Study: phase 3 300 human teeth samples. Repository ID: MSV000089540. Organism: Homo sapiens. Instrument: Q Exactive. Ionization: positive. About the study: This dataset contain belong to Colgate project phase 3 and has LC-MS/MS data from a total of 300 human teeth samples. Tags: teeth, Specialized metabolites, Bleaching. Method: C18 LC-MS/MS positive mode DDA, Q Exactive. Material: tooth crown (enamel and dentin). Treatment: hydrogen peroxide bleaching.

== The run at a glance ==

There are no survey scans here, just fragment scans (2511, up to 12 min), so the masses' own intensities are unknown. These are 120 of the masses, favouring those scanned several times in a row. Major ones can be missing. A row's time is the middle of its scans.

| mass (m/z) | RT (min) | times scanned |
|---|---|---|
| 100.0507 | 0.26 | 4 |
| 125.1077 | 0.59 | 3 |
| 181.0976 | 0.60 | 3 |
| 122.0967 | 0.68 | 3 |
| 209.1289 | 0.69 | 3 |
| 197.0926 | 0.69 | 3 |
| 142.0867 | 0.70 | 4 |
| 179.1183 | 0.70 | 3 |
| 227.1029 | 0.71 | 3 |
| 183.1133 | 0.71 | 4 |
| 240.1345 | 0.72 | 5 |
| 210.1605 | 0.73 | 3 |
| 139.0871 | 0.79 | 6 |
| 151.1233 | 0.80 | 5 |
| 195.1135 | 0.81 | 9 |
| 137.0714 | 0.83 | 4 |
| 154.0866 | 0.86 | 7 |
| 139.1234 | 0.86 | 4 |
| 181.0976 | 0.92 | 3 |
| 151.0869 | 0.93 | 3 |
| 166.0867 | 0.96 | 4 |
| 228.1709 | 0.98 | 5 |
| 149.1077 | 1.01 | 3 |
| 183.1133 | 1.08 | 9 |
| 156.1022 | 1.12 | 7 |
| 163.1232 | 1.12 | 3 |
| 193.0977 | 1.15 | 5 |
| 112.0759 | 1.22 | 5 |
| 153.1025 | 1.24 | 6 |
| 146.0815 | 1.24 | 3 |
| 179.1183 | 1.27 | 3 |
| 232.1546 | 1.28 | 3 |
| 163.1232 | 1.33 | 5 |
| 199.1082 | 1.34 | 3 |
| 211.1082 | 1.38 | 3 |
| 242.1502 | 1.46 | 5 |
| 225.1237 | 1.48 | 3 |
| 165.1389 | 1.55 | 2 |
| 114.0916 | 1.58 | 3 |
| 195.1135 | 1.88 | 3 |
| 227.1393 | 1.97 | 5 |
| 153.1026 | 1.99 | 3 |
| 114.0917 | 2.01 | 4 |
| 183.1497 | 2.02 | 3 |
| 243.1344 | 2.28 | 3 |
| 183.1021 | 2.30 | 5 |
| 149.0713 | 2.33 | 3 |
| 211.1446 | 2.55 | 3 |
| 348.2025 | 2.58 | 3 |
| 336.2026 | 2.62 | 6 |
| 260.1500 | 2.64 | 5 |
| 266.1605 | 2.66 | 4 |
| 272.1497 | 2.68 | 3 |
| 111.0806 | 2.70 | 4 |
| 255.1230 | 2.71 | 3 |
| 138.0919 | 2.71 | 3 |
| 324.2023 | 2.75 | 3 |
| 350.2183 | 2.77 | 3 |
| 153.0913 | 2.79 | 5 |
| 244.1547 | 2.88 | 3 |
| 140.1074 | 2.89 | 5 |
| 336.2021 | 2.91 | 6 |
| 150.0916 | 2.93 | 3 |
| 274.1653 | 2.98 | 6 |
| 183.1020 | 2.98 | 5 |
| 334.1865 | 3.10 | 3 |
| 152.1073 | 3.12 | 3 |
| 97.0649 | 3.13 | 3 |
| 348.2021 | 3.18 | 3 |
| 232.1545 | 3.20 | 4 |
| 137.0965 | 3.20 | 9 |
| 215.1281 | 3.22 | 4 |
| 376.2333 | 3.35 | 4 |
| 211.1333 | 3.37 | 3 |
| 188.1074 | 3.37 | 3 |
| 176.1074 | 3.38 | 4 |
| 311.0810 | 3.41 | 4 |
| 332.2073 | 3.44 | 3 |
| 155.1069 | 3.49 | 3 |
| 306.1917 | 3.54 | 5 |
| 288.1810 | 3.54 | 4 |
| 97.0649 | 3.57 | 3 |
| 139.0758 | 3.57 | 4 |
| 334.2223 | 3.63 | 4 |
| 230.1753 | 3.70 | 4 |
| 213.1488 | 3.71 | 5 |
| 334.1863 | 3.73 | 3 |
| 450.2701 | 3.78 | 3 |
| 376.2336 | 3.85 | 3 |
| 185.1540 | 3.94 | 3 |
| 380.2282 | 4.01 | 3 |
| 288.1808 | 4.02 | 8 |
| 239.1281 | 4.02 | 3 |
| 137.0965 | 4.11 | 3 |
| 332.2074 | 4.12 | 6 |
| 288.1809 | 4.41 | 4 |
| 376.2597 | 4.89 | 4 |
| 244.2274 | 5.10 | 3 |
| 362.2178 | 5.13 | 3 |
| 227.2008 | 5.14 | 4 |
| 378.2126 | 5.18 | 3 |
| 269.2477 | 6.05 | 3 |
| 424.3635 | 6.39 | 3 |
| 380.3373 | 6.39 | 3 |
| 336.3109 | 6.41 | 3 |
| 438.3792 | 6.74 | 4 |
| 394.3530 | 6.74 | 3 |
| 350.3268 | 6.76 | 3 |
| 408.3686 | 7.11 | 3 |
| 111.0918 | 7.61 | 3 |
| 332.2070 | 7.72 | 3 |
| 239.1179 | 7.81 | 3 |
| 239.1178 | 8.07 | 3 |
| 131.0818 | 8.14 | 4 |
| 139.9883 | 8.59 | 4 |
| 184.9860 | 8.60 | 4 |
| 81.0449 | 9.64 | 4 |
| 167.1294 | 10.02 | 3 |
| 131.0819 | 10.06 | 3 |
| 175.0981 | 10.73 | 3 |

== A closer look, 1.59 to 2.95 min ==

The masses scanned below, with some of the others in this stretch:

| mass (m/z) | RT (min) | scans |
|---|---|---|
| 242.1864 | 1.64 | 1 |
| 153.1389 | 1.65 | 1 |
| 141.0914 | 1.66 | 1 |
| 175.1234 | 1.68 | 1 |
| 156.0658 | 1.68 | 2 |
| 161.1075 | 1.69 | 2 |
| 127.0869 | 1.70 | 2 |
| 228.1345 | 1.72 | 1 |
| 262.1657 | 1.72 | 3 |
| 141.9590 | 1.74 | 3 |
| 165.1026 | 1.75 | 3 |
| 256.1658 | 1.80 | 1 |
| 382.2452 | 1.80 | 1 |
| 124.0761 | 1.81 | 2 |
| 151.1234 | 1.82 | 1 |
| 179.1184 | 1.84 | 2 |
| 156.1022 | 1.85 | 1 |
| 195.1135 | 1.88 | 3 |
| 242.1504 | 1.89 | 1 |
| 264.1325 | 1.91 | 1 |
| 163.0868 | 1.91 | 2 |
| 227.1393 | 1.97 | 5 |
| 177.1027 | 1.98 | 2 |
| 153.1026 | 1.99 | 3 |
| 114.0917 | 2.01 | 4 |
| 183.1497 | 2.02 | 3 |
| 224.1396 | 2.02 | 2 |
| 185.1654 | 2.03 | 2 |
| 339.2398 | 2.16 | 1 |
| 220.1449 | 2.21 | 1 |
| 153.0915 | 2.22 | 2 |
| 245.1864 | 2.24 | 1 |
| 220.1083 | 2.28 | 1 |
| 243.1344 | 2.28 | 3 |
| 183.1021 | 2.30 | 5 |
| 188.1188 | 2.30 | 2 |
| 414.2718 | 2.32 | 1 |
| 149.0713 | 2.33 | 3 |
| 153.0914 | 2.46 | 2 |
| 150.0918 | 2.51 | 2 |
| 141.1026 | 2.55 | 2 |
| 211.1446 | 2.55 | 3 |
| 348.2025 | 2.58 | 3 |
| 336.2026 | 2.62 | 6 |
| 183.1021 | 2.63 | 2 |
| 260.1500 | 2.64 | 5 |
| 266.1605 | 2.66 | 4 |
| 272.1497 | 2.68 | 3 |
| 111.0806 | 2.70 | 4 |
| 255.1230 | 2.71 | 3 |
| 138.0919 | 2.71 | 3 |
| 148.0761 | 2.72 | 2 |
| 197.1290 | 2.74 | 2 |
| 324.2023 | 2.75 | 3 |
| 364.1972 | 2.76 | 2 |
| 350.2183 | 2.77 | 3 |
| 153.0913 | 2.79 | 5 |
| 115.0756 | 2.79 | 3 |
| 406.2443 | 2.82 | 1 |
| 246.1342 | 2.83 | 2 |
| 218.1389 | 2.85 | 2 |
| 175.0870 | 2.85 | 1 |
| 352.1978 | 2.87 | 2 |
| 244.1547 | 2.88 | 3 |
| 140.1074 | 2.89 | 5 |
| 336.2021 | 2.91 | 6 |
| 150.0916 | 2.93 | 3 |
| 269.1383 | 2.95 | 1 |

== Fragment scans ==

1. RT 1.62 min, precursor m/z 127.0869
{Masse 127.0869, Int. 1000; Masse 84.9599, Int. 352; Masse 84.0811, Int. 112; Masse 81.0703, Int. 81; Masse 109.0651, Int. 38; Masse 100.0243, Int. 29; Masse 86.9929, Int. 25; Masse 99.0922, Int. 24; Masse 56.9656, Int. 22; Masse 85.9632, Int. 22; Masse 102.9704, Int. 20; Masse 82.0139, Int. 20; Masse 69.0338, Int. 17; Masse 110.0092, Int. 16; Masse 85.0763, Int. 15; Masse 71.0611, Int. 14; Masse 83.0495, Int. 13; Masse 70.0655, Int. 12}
Tentative composition C6H11N2O+.

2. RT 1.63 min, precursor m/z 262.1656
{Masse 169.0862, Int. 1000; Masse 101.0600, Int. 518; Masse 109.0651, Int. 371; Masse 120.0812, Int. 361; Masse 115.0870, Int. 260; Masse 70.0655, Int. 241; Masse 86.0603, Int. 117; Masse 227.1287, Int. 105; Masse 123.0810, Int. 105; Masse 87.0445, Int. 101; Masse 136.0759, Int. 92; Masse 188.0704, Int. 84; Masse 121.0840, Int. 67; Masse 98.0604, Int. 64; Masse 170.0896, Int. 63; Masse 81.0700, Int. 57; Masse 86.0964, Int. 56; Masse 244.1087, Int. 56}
Tentative composition C12H24NO5+.
Peak formulas, by exact mass: 227.1287 = C12H19O4+ loss of H2O + NH3 | 169.0862 = C9H13O3+ | 109.0651 = C7H9O+ | 101.0600 = C5H9O2+ loss of C7H15NO3 | 87.0445 = C4H7O2+ loss of C8H17NO3 | 81.0700 = C6H9+ loss of C6H15NO5

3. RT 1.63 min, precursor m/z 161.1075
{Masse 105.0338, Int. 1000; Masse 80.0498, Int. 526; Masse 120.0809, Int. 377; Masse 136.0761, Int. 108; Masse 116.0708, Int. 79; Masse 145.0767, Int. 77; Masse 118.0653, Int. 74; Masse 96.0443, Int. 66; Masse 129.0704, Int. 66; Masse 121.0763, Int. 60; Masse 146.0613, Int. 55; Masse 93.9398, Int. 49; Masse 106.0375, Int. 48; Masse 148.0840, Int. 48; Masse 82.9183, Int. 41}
Tentative composition C10H13N2+. Some main peaks are unassigned, so the spectrum may be mixed.

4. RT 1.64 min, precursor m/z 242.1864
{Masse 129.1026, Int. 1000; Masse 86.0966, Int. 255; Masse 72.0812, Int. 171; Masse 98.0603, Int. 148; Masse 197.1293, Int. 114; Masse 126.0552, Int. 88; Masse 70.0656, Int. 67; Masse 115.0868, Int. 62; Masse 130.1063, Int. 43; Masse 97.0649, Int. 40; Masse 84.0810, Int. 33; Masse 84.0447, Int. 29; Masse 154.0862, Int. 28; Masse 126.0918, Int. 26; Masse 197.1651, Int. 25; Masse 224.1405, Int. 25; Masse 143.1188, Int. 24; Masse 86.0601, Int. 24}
Composition C12H24N3O2+; not identified further. Class: Carboxylic acids and derivatives. A better scan would help confirm this.
Possible structures (probability): isoleucyl-lysine, CCC(C)C(N)C(=O)NC(CCCCN)C(=O)O as [M+H-H2O]+ (0.08) | 3-(4-aminobutyl)-6-(2-methylpropyl)piperazine-2,5-dione, CC(C)CC1NC(=O)C(CCCCN)NC1=O as [M+H]+ (0.07) | something else (0.85)
Peak formulas, by exact mass: 197.1293 = C10H17N2O2+ loss of C2H7N | 129.1026 = C6H13N2O+ loss of C6H11NO | 126.0552 = C6H8NO2+ loss of C6H16N2 | 115.0868 = C5H11N2O+ loss of C7H13NO | 98.0603 = C5H8NO+ loss of C7H16N2O | 97.0649 = C6H9O+ loss of C6H15N3O | 86.0966 = C5H12N+ loss of C7H12N2O2 | 72.0812 = C4H10N+ loss of C8H14N2O2 | 70.0656 = C4H8N+ loss of C8H16N2O2

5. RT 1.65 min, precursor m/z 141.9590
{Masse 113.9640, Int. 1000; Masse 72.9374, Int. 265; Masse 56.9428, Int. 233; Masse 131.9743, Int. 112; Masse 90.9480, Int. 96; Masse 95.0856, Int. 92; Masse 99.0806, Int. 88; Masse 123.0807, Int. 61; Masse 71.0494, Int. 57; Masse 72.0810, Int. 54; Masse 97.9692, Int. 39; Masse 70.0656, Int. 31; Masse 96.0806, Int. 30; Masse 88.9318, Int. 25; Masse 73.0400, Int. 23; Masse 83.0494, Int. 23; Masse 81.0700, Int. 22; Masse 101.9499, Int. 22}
Likely iron adduct ion: FeC3H4NO2+.

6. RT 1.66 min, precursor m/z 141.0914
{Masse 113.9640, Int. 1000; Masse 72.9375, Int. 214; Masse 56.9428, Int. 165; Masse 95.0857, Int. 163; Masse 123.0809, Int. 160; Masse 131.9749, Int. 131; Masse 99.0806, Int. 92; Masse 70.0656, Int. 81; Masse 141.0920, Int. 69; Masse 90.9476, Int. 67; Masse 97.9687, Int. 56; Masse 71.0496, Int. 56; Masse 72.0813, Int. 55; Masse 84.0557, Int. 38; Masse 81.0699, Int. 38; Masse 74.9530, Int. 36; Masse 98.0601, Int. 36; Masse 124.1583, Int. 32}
Likely formula C8H12O2 ([M+H]+, ion C8H13O2+). Some main peaks are unassigned, so the spectrum may be mixed.

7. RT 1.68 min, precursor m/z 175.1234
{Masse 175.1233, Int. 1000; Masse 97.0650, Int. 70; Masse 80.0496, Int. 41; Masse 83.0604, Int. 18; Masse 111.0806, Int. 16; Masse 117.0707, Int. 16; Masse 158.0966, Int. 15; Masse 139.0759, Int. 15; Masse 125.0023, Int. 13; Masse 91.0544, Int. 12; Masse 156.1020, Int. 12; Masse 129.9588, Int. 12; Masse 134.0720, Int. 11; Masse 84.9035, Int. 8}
Composition C11H15N2+; not identified further.

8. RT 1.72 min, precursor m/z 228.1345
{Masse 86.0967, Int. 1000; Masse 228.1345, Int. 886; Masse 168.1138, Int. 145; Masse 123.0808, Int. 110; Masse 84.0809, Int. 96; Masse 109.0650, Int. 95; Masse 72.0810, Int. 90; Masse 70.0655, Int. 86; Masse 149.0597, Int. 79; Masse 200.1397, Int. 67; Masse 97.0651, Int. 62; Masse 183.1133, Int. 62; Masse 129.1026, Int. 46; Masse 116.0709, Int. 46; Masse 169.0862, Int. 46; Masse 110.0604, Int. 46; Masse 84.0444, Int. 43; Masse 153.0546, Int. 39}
Tentative composition C10H18N3O3+. Another ion of the same compound would help confirm this.
Peak formulas, by exact mass: 228.1345 = C10H18N3O3+ precursor | 200.1397 = C9H18N3O2+ loss of CO | 183.1133 = C9H15N2O2+ loss of CH3NO | 169.0862 = C9H13O3+ loss of CH5N3 | 168.1138 = C8H14N3O+ loss of C2H4O2 | 149.0597 = C9H9O2+ | 129.1026 = C6H13N2O+ loss of C4H5NO2 | 116.0709 = C5H10NO2+ loss of C5H8N2O | 110.0604 = C6H8NO+ loss of C4H10N2O2 | 109.0650 = C7H9O+ loss of C3H9N3O2 | 97.0651 = C6H9O+ loss of C4H9N3O2 | 86.0967 = C5H12N+ loss of C5H6N2O3 | 84.0809 = C5H10N+ loss of C5H8N2O3 | 84.0444 = C4H6NO+ loss of C6H12N2O2 | 72.0810 = C4H10N+ loss of C6H8N2O3 | 70.0655 = C4H8N+ loss of C6H10N2O3

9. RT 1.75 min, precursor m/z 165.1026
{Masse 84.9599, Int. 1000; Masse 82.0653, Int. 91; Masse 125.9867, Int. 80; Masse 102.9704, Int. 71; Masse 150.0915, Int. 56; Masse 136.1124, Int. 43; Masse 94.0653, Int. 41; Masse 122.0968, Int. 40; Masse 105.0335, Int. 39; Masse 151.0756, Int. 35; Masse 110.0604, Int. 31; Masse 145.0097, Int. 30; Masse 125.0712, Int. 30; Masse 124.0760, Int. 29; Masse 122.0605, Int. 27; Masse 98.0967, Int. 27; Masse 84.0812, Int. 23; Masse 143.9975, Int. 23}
Tentative composition C9H13N2O+. Another ion of the same compound would help confirm this. Some main peaks are unassigned, so the spectrum may be mixed.

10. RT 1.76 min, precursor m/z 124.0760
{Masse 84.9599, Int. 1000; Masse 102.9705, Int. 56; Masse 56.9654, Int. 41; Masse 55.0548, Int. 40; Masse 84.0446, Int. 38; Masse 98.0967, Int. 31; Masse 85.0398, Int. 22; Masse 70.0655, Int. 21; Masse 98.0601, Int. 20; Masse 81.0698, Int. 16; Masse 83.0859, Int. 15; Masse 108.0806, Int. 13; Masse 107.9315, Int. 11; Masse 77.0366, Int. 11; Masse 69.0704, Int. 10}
Tentative composition C7H10NO+. A better scan would help confirm this. Some main peaks are unassigned, so the spectrum may be mixed.

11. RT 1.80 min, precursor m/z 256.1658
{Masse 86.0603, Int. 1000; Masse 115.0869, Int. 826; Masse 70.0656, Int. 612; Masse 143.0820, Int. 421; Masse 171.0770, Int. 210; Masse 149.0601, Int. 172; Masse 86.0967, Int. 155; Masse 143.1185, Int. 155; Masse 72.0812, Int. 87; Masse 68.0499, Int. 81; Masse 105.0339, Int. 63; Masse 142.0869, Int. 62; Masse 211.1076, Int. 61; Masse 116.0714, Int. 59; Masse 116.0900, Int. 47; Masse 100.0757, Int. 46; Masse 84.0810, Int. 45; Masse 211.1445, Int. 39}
Tentative composition C12H22N3O3+. Class: Carboxylic acids and derivatives.
Peak formulas, by exact mass: 211.1076 = C10H15N2O3+ loss of C2H7N | 171.0770 = C7H11N2O3+ loss of C5H11N | 149.0601 = C9H9O2+ | 143.1185 = C7H15N2O+ loss of C5H7NO2 | 143.0820 = C6H11N2O2+ loss of C6H11NO | 142.0869 = C7H12NO2+ loss of C5H10N2O | 116.0714 = C5H10NO2+ loss of C7H12N2O | 115.0869 = C5H11N2O+ loss of C7H11NO2 | 105.0339 = C7H5O+ | 100.0757 = C5H10NO+ loss of C7H12N2O2 | 86.0967 = C5H12N+ loss of C7H10N2O3 | 86.0603 = C4H8NO+ loss of C8H14N2O2 | 84.0810 = C5H10N+ loss of C7H12N2O3 | 72.0812 = C4H10N+ loss of C8H12N2O3 | 70.0656 = C4H8N+ loss of C8H14N2O3 | 68.0499 = C4H6N+ loss of C8H16N2O3

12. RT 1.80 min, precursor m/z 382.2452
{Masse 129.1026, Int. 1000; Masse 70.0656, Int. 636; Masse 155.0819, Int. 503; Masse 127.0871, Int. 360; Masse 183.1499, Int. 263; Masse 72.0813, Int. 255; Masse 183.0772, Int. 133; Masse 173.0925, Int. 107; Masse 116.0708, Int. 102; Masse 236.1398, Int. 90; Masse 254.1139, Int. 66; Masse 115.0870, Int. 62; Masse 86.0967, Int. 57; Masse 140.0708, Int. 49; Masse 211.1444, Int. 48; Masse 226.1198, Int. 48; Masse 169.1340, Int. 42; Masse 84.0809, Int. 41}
Likely formula C18H31N5O4 ([M+H]+, ion C18H32N5O4+).
Peak formulas, by exact mass: 254.1139 = C11H16N3O4+ loss of C7H16N2 | 236.1398 = C12H18N3O2+ loss of C6H14N2O2 | 226.1198 = C10H16N3O3+ loss of C8H16N2O | 211.1444 = C11H19N2O2+ loss of C7H13N3O2 | 183.1499 = C10H19N2O+ loss of C8H13N3O3 | 183.0772 = C8H11N2O3+ loss of C10H21N3O | 173.0925 = C7H13N2O3+ | 169.1340 = C9H17N2O+ | 155.0819 = C7H11N2O2+ | 140.0708 = C7H10NO2+ | 129.1026 = C6H13N2O+ | 127.0871 = C6H11N2O+ | 116.0708 = C5H10NO2+ | 115.0870 = C5H11N2O+ | 86.0967 = C5H12N+ | 84.0809 = C5H10N+ | 72.0813 = C4H10N+ | 70.0656 = C4H8N+

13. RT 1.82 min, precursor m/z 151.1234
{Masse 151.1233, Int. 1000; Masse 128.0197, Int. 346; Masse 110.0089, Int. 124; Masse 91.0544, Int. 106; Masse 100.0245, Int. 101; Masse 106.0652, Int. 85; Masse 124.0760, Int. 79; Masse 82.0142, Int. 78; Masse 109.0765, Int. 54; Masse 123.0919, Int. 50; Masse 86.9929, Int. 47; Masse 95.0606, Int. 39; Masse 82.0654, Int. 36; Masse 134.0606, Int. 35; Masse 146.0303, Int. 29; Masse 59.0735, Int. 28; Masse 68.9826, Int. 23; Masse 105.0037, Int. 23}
Tentative composition C9H15N2+. A better scan would help confirm this.

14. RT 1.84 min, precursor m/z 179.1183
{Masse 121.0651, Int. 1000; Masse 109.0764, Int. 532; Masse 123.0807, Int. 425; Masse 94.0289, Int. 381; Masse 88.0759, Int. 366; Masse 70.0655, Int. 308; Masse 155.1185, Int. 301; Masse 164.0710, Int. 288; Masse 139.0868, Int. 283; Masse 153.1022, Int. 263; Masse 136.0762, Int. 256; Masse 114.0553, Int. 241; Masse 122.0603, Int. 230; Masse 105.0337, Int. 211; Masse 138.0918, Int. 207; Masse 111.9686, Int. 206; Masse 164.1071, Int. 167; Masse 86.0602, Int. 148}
Tentative composition C10H15N2O+.
Peak formulas, by exact mass: 153.1022 = C8H13N2O+ loss of C2H2 | 139.0868 = C7H11N2O+ loss of C3H4 | 138.0918 = C8H12NO+ loss of C2H3N | 136.0762 = C8H10NO+ loss of C2H5N | 122.0603 = C7H8NO+ loss of C3H7N | 121.0651 = C8H9O+ loss of C2H6N2 | 109.0764 = C6H9N2+ loss of C4H6O | 105.0337 = C7H5O+ loss of C3H10N2 | 94.0289 = C5H4NO+ loss of C5H11N | 88.0759 = C4H10NO+ loss of C6H5N | 86.0602 = C4H8NO+ loss of C6H7N | 70.0655 = C4H8N+ loss of C6H7NO

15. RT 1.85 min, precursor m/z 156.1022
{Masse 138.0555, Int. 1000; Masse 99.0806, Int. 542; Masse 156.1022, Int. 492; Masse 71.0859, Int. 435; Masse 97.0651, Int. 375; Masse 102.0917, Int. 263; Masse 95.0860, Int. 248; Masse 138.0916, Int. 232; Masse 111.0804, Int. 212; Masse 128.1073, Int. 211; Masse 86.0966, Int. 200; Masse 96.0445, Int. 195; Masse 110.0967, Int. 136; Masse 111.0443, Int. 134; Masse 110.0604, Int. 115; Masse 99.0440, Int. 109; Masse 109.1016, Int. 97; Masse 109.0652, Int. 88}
Likely formula C8H13NO2 ([M+H]+, ion C8H14NO2+).
Peak formulas, by exact mass: 156.1022 = C8H14NO2+ precursor | 138.0916 = C8H12NO+ loss of H2O | 128.1073 = C7H14NO+ loss of CO | 111.0804 = C7H11O+ loss of CH3NO | 111.0443 = C6H7O2+ loss of C2H7N | 110.0967 = C7H12N+ loss of CH2O2 | 110.0604 = C6H8NO+ loss of C2H6O | 109.0652 = C7H9O+ loss of CH5NO | 102.0917 = C5H12NO+ loss of C3H2O | 99.0806 = C6H11O+ loss of C2H3NO | 99.0440 = C5H7O2+ loss of C3H7N | 97.0651 = C6H9O+ loss of C2H5NO | 96.0445 = C5H6NO+ loss of C3H8O | 95.0860 = C7H11+ loss of CH3NO2 | 86.0966 = C5H12N+ loss of C3H2O2 | 71.0859 = C5H11+ loss of C3H3NO2

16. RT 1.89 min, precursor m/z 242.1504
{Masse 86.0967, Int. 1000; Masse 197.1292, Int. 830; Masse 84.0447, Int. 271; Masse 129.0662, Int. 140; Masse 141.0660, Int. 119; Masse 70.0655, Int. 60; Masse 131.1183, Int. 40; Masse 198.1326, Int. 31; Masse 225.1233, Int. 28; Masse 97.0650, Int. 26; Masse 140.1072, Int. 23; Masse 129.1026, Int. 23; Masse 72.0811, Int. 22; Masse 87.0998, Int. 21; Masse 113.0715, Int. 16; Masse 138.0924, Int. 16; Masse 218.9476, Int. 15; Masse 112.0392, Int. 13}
[M+H]+ of C11H19N3O3; a weak lead is CC(C)CC1NC(=O)C(CCC(N)=O)NC1=O or something close to it.
Peak formulas, by exact mass: 197.1292 = C10H17N2O2+ loss of CH3NO | 141.0660 = C6H9N2O2+ loss of C5H11NO | 131.1183 = C6H15N2O+ loss of C5H5NO2 | 129.0662 = C5H9N2O2+ loss of C6H11NO | 86.0967 = C5H12N+ loss of C6H8N2O3 | 84.0447 = C4H6NO+ loss of C7H14N2O2 | 70.0655 = C4H8N+ loss of C7H12N2O3

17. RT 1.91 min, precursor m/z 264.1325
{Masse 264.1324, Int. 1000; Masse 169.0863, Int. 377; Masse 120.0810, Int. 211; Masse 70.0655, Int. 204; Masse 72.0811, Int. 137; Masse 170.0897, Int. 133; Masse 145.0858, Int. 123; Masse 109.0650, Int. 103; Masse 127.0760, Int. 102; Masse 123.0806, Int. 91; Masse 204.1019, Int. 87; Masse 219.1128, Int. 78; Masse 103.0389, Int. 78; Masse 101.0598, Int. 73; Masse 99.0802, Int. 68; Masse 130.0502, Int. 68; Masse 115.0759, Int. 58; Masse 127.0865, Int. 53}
Appears at about the same time as scan 16, and together they fit one molecule, C11H19N3O3, as [M+H]+ there and [M+Na]+ here. So this ion is probably C11H19N3NaO3+.
Peak formulas, by exact mass: 264.1324 = C11H19N3NaO3+ precursor | 169.0863 = C9H13O3+ loss of C2H6N3Na | 145.0858 = C7H13O3+ loss of C4H6N3Na | 130.0502 = C5H8NO3+ loss of C6H11N2Na | 127.0865 = C6H11N2O+ loss of C5H8NNaO2 | 127.0760 = C7H11O2+ loss of C4H8N3NaO | 120.0810 = C8H10N+ loss of C3H9N2NaO3 | 115.0759 = C6H11O2+ loss of C5H8N3NaO | 109.0650 = C7H9O+ loss of C4H10N3NaO2 | 103.0389 = C4H7O3+ loss of C7H12N3Na | 101.0598 = C5H9O2+ loss of C6H10N3NaO | 99.0802 = C6H11O+ loss of C5H8N3NaO2 | 72.0811 = C4H10N+ loss of C7H9N2NaO3 | 70.0655 = C4H8N+ loss of C7H11N2NaO3

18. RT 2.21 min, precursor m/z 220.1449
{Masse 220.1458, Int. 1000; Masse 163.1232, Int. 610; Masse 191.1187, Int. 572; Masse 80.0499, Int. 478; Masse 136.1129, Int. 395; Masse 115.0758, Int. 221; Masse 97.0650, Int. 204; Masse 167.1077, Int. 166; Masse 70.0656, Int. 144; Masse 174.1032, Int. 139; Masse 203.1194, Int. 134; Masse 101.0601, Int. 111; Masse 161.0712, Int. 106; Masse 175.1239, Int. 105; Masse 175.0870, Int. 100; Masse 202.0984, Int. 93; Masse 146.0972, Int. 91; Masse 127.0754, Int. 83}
Tentative composition C12H18N3O+.
Peak formulas, by exact mass: 220.1458 = C12H18N3O+ precursor | 203.1194 = C12H15N2O+ loss of NH3 | 191.1187 = C11H15N2O+ loss of CH3N | 175.1239 = C11H15N2+ loss of CH3NO | 175.0870 = C10H11N2O+ loss of C2H7N | 174.1032 = C10H12N3+ loss of C2H6O | 163.1232 = C10H15N2+ loss of C2H3NO | 161.0712 = C9H9N2O+ loss of C3H9N | 146.0972 = C10H12N+ loss of C2H6N2O | 136.1129 = C9H14N+ loss of C3H4N2O | 97.0650 = C6H9O+ loss of C6H9N3 | 80.0499 = C5H6N+ loss of C7H12N2O | 70.0656 = C4H8N+ loss of C8H10N2O

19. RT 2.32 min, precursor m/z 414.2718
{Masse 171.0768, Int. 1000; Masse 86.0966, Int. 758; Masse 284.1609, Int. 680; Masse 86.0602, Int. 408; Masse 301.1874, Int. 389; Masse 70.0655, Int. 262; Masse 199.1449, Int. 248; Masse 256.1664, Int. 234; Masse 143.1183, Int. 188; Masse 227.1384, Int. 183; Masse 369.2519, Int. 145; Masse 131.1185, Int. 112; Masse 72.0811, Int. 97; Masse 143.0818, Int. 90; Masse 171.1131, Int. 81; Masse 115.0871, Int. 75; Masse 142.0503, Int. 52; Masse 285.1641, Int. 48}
Likely formula C19H35N5O5 ([M+H]+, ion C19H36N5O5+).
Peak formulas, by exact mass: 369.2519 = C18H33N4O4+ loss of CH3NO | 301.1874 = C13H25N4O4+ loss of C6H11NO | 284.1609 = C13H22N3O4+ loss of C6H14N2O | 256.1664 = C12H22N3O3+ loss of C7H14N2O2 | 227.1384 = C9H17N5O2+• | 199.1449 = C10H19N2O2+ | 171.1131 = C8H15N2O2+ | 171.0768 = C7H11N2O3+ | 143.1183 = C7H15N2O+ | 143.0818 = C6H11N2O2+ | 142.0503 = C6H8NO3+ | 131.1185 = C6H15N2O+ | 115.0871 = C5H11N2O+ | 86.0966 = C5H12N+ | 86.0602 = C4H8NO+ | 72.0811 = C4H10N+ | 70.0655 = C4H8N+

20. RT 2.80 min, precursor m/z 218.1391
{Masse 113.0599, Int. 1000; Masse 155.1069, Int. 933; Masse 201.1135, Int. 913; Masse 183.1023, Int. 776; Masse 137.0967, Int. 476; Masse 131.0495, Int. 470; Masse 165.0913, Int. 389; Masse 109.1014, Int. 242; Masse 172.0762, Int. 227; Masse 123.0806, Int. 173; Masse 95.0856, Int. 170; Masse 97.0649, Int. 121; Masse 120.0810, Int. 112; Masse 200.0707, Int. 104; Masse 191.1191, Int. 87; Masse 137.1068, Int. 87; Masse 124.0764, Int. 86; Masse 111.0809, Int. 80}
Composition C10H20NO4+; not identified further.
Peak formulas, by exact mass: 201.1135 = C10H17O4+ loss of NH3 | 183.1023 = C10H15O3+ loss of H2O + NH3 | 165.0913 = C10H13O2+ loss of 2 H2O + NH3 | 155.1069 = C9H15O2+ loss of CH5NO2 | 137.0967 = C9H13O+ | 113.0599 = C6H9O2+ loss of C4H11NO2 | 111.0809 = C7H11O+ loss of C3H9NO3 | 109.1014 = C8H13+ loss of C2H7NO4 | 97.0649 = C6H9O+ loss of C4H11NO3 | 95.0856 = C7H11+ loss of C3H9NO4

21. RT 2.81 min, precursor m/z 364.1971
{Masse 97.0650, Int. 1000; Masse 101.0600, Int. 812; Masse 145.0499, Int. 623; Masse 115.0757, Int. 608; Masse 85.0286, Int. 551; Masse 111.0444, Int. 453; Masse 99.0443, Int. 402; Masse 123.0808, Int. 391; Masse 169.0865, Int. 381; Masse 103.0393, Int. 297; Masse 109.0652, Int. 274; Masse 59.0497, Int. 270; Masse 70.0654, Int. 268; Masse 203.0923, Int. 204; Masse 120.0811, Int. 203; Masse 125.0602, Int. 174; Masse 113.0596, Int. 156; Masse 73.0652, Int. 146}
Composition C16H30NO8+; not identified further. Another ion of the same compound would help confirm this.
Peak formulas, by exact mass: 203.0923 = C9H15O5+ loss of C7H15NO3 | 169.0865 = C9H13O3+ loss of C7H17NO5 | 145.0499 = C6H9O4+ | 125.0602 = C7H9O2+ | 120.0811 = C8H10N+ | 115.0757 = C6H11O2+ | 113.0596 = C6H9O2+ | 111.0444 = C6H7O2+ | 109.0652 = C7H9O+ | 103.0393 = C4H7O3+ | 101.0600 = C5H9O2+ | 99.0443 = C5H7O2+ | 97.0650 = C6H9O+ | 85.0286 = C4H5O2+ | 73.0652 = C4H9O+ | 70.0654 = C4H8N+ | 59.0497 = C3H7O+

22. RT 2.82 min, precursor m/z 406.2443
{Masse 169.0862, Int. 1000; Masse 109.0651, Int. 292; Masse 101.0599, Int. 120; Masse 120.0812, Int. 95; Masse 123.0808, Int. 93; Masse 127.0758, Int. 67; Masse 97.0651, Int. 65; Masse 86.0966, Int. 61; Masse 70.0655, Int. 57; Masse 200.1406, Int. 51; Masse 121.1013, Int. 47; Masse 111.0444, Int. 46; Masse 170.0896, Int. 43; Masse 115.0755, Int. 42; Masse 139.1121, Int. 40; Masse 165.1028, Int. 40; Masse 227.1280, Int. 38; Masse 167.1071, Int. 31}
Likely formula C19H32O8 ([M+NH4]+, ion C19H36NO8+).
Peak formulas, by exact mass: 169.0862 = C9H13O3+ | 127.0758 = C7H11O2+ | 121.1013 = C9H13+ | 115.0755 = C6H11O2+ | 111.0444 = C6H7O2+ | 109.0651 = C7H9O+ | 101.0599 = C5H9O2+ | 97.0651 = C6H9O+

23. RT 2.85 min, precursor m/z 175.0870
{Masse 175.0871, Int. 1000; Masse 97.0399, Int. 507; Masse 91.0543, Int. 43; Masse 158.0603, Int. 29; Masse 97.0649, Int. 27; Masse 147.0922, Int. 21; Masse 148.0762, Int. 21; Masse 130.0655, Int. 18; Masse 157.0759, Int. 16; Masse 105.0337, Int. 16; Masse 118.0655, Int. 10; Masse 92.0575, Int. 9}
Likely formula C10H10N2O ([M+H]+, ion C10H11N2O+).
Peak formulas, by exact mass: 175.0871 = C10H11N2O+ precursor | 158.0603 = C10H8NO+ loss of NH3 | 148.0762 = C9H10NO+ loss of HCN | 147.0922 = C9H11N2+ loss of CO | 97.0649 = C6H9O+ loss of C4H2N2 | 97.0399 = C4H5N2O+ loss of C6H6 | 91.0543 = C7H7+ loss of C3H4N2O

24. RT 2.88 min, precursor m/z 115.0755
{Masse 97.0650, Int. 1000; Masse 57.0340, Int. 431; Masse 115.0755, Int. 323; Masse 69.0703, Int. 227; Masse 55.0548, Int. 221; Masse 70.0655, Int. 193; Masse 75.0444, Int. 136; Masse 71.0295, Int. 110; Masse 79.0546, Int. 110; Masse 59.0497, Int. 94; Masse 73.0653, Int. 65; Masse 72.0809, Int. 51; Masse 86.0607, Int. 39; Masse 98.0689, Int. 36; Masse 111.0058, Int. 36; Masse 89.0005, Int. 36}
Level 4: C6H11O2+.
Peak formulas, by exact mass: 115.0755 = C6H11O2+ precursor | 97.0650 = C6H9O+ loss of H2O | 79.0546 = C6H7+ loss of 2 H2O | 75.0444 = C3H7O2+ loss of C3H4 | 73.0653 = C4H9O+ loss of C2H2O | 69.0703 = C5H9+ loss of CH2O2 | 59.0497 = C3H7O+ loss of C3H4O | 57.0340 = C3H5O+ loss of C3H6O | 55.0548 = C4H7+ loss of C2H4O2

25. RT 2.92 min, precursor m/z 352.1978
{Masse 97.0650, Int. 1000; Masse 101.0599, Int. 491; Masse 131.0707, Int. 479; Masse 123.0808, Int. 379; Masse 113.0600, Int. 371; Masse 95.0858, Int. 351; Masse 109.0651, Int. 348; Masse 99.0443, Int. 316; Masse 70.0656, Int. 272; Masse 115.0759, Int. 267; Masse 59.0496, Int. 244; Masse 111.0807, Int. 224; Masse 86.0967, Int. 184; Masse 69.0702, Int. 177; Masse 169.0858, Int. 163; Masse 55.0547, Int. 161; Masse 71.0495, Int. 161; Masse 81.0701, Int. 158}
Composition C15H30NO8+; not identified further.
Peak formulas, by exact mass: 169.0858 = C9H13O3+ | 131.0707 = C6H11O3+ | 115.0759 = C6H11O2+ | 113.0600 = C6H9O2+ | 111.0807 = C7H11O+ | 109.0651 = C7H9O+ | 101.0599 = C5H9O2+ | 99.0443 = C5H7O2+ | 97.0650 = C6H9O+ | 95.0858 = C7H11+ | 81.0701 = C6H9+ | 71.0495 = C4H7O+ | 69.0702 = C5H9+ | 59.0496 = C3H7O+ | 55.0547 = C4H7+

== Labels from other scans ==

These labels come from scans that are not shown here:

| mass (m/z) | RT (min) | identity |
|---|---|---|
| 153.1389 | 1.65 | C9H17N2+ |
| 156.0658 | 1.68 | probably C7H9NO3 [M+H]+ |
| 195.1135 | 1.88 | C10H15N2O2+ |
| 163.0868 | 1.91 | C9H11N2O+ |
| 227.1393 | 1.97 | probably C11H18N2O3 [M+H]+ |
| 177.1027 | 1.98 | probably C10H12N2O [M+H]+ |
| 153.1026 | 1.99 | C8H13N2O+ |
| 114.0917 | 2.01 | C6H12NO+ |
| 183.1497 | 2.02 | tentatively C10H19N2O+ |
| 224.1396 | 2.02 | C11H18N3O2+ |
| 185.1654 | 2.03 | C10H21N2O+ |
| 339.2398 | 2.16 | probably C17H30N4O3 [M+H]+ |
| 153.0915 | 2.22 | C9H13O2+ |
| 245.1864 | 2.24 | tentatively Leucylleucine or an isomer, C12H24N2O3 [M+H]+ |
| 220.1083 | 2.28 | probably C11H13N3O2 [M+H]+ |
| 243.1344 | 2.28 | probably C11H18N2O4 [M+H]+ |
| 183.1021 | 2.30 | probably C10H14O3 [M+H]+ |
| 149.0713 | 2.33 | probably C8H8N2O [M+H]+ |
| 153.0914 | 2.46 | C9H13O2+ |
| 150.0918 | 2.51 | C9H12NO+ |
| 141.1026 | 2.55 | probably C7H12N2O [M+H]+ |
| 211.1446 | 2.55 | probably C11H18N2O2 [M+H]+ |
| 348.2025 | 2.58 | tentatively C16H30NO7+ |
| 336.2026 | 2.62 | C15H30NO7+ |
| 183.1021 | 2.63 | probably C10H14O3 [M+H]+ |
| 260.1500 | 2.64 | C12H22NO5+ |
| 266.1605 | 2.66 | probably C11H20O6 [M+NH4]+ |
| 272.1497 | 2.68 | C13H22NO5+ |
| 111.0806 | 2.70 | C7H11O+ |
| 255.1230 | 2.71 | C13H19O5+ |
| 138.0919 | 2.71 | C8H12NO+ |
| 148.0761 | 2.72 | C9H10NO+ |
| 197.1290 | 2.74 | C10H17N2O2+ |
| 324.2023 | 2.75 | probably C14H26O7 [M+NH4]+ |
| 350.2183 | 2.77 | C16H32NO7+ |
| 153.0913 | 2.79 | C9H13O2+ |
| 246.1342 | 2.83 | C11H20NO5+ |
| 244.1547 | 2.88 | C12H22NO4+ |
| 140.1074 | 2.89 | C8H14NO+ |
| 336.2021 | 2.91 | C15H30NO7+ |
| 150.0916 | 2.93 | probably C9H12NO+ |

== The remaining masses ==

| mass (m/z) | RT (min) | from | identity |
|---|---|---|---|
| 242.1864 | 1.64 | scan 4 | probably C12H24N3O2+ |
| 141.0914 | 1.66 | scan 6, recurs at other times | probably C8H12O2 [M+H]+ (the spectrum may be mixed) (perhaps background, or a peak's tail) |
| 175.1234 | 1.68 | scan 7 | probably C11H15N2+ |
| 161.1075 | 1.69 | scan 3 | tentatively C10H13N2+ (the spectrum may be mixed) |
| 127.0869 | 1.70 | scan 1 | tentatively C6H11N2O+ |
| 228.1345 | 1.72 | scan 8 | tentatively C10H18N3O3+ |
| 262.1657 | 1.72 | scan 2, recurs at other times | tentatively C12H24NO5+ (perhaps background, or a peak's tail) |
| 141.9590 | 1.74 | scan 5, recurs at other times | probably an iron adduct ion (perhaps background, or a peak's tail) |
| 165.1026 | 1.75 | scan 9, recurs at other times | tentatively C9H13N2O+ (the spectrum may be mixed) (perhaps background, or a peak's tail) |
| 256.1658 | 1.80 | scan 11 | tentatively C12H22N3O3+ |
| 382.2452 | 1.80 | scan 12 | probably C18H31N5O4 [M+H]+ |
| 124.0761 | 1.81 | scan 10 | tentatively C7H10NO+ (the spectrum may be mixed) |
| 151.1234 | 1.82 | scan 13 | tentatively C9H15N2+ |
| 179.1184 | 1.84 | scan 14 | tentatively C10H15N2O+ |
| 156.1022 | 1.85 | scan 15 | probably C8H13NO2 [M+H]+ |
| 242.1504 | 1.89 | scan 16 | tentatively CC(C)CC1NC(=O)C(CCC(N)=O)NC1=O or an isomer, C11H19N3O3 [M+H]+ |
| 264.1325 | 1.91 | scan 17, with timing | probably [M+Na]+ of the molecule that gives 242.1504 (tentatively CC(C)CC1NC(=O)C(CCC(N)=O)NC1=O or an isomer) |
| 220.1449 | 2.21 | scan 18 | tentatively C12H18N3O+ |
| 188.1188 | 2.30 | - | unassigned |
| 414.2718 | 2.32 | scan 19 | probably C19H35N5O5 [M+H]+ |
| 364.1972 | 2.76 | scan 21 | probably C16H30NO8+ |
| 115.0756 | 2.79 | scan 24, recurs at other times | C6H11O2+ (perhaps background, or a peak's tail) |
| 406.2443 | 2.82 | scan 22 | probably C19H32O8 [M+NH4]+ |
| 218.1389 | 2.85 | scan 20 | C10H20NO4+ |
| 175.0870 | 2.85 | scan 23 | probably C10H10N2O [M+H]+ |
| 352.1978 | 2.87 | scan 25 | C15H30NO8+ |
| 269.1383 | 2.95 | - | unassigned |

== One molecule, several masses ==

- At 1.89 min, 2 masses probably come from one molecule, tentatively CC(C)CC1NC(=O)C(CCC(N)=O)NC1=O or an isomer (C11H19N3O3): 242.1504 [M+H]+ and 264.1325 [M+Na]+.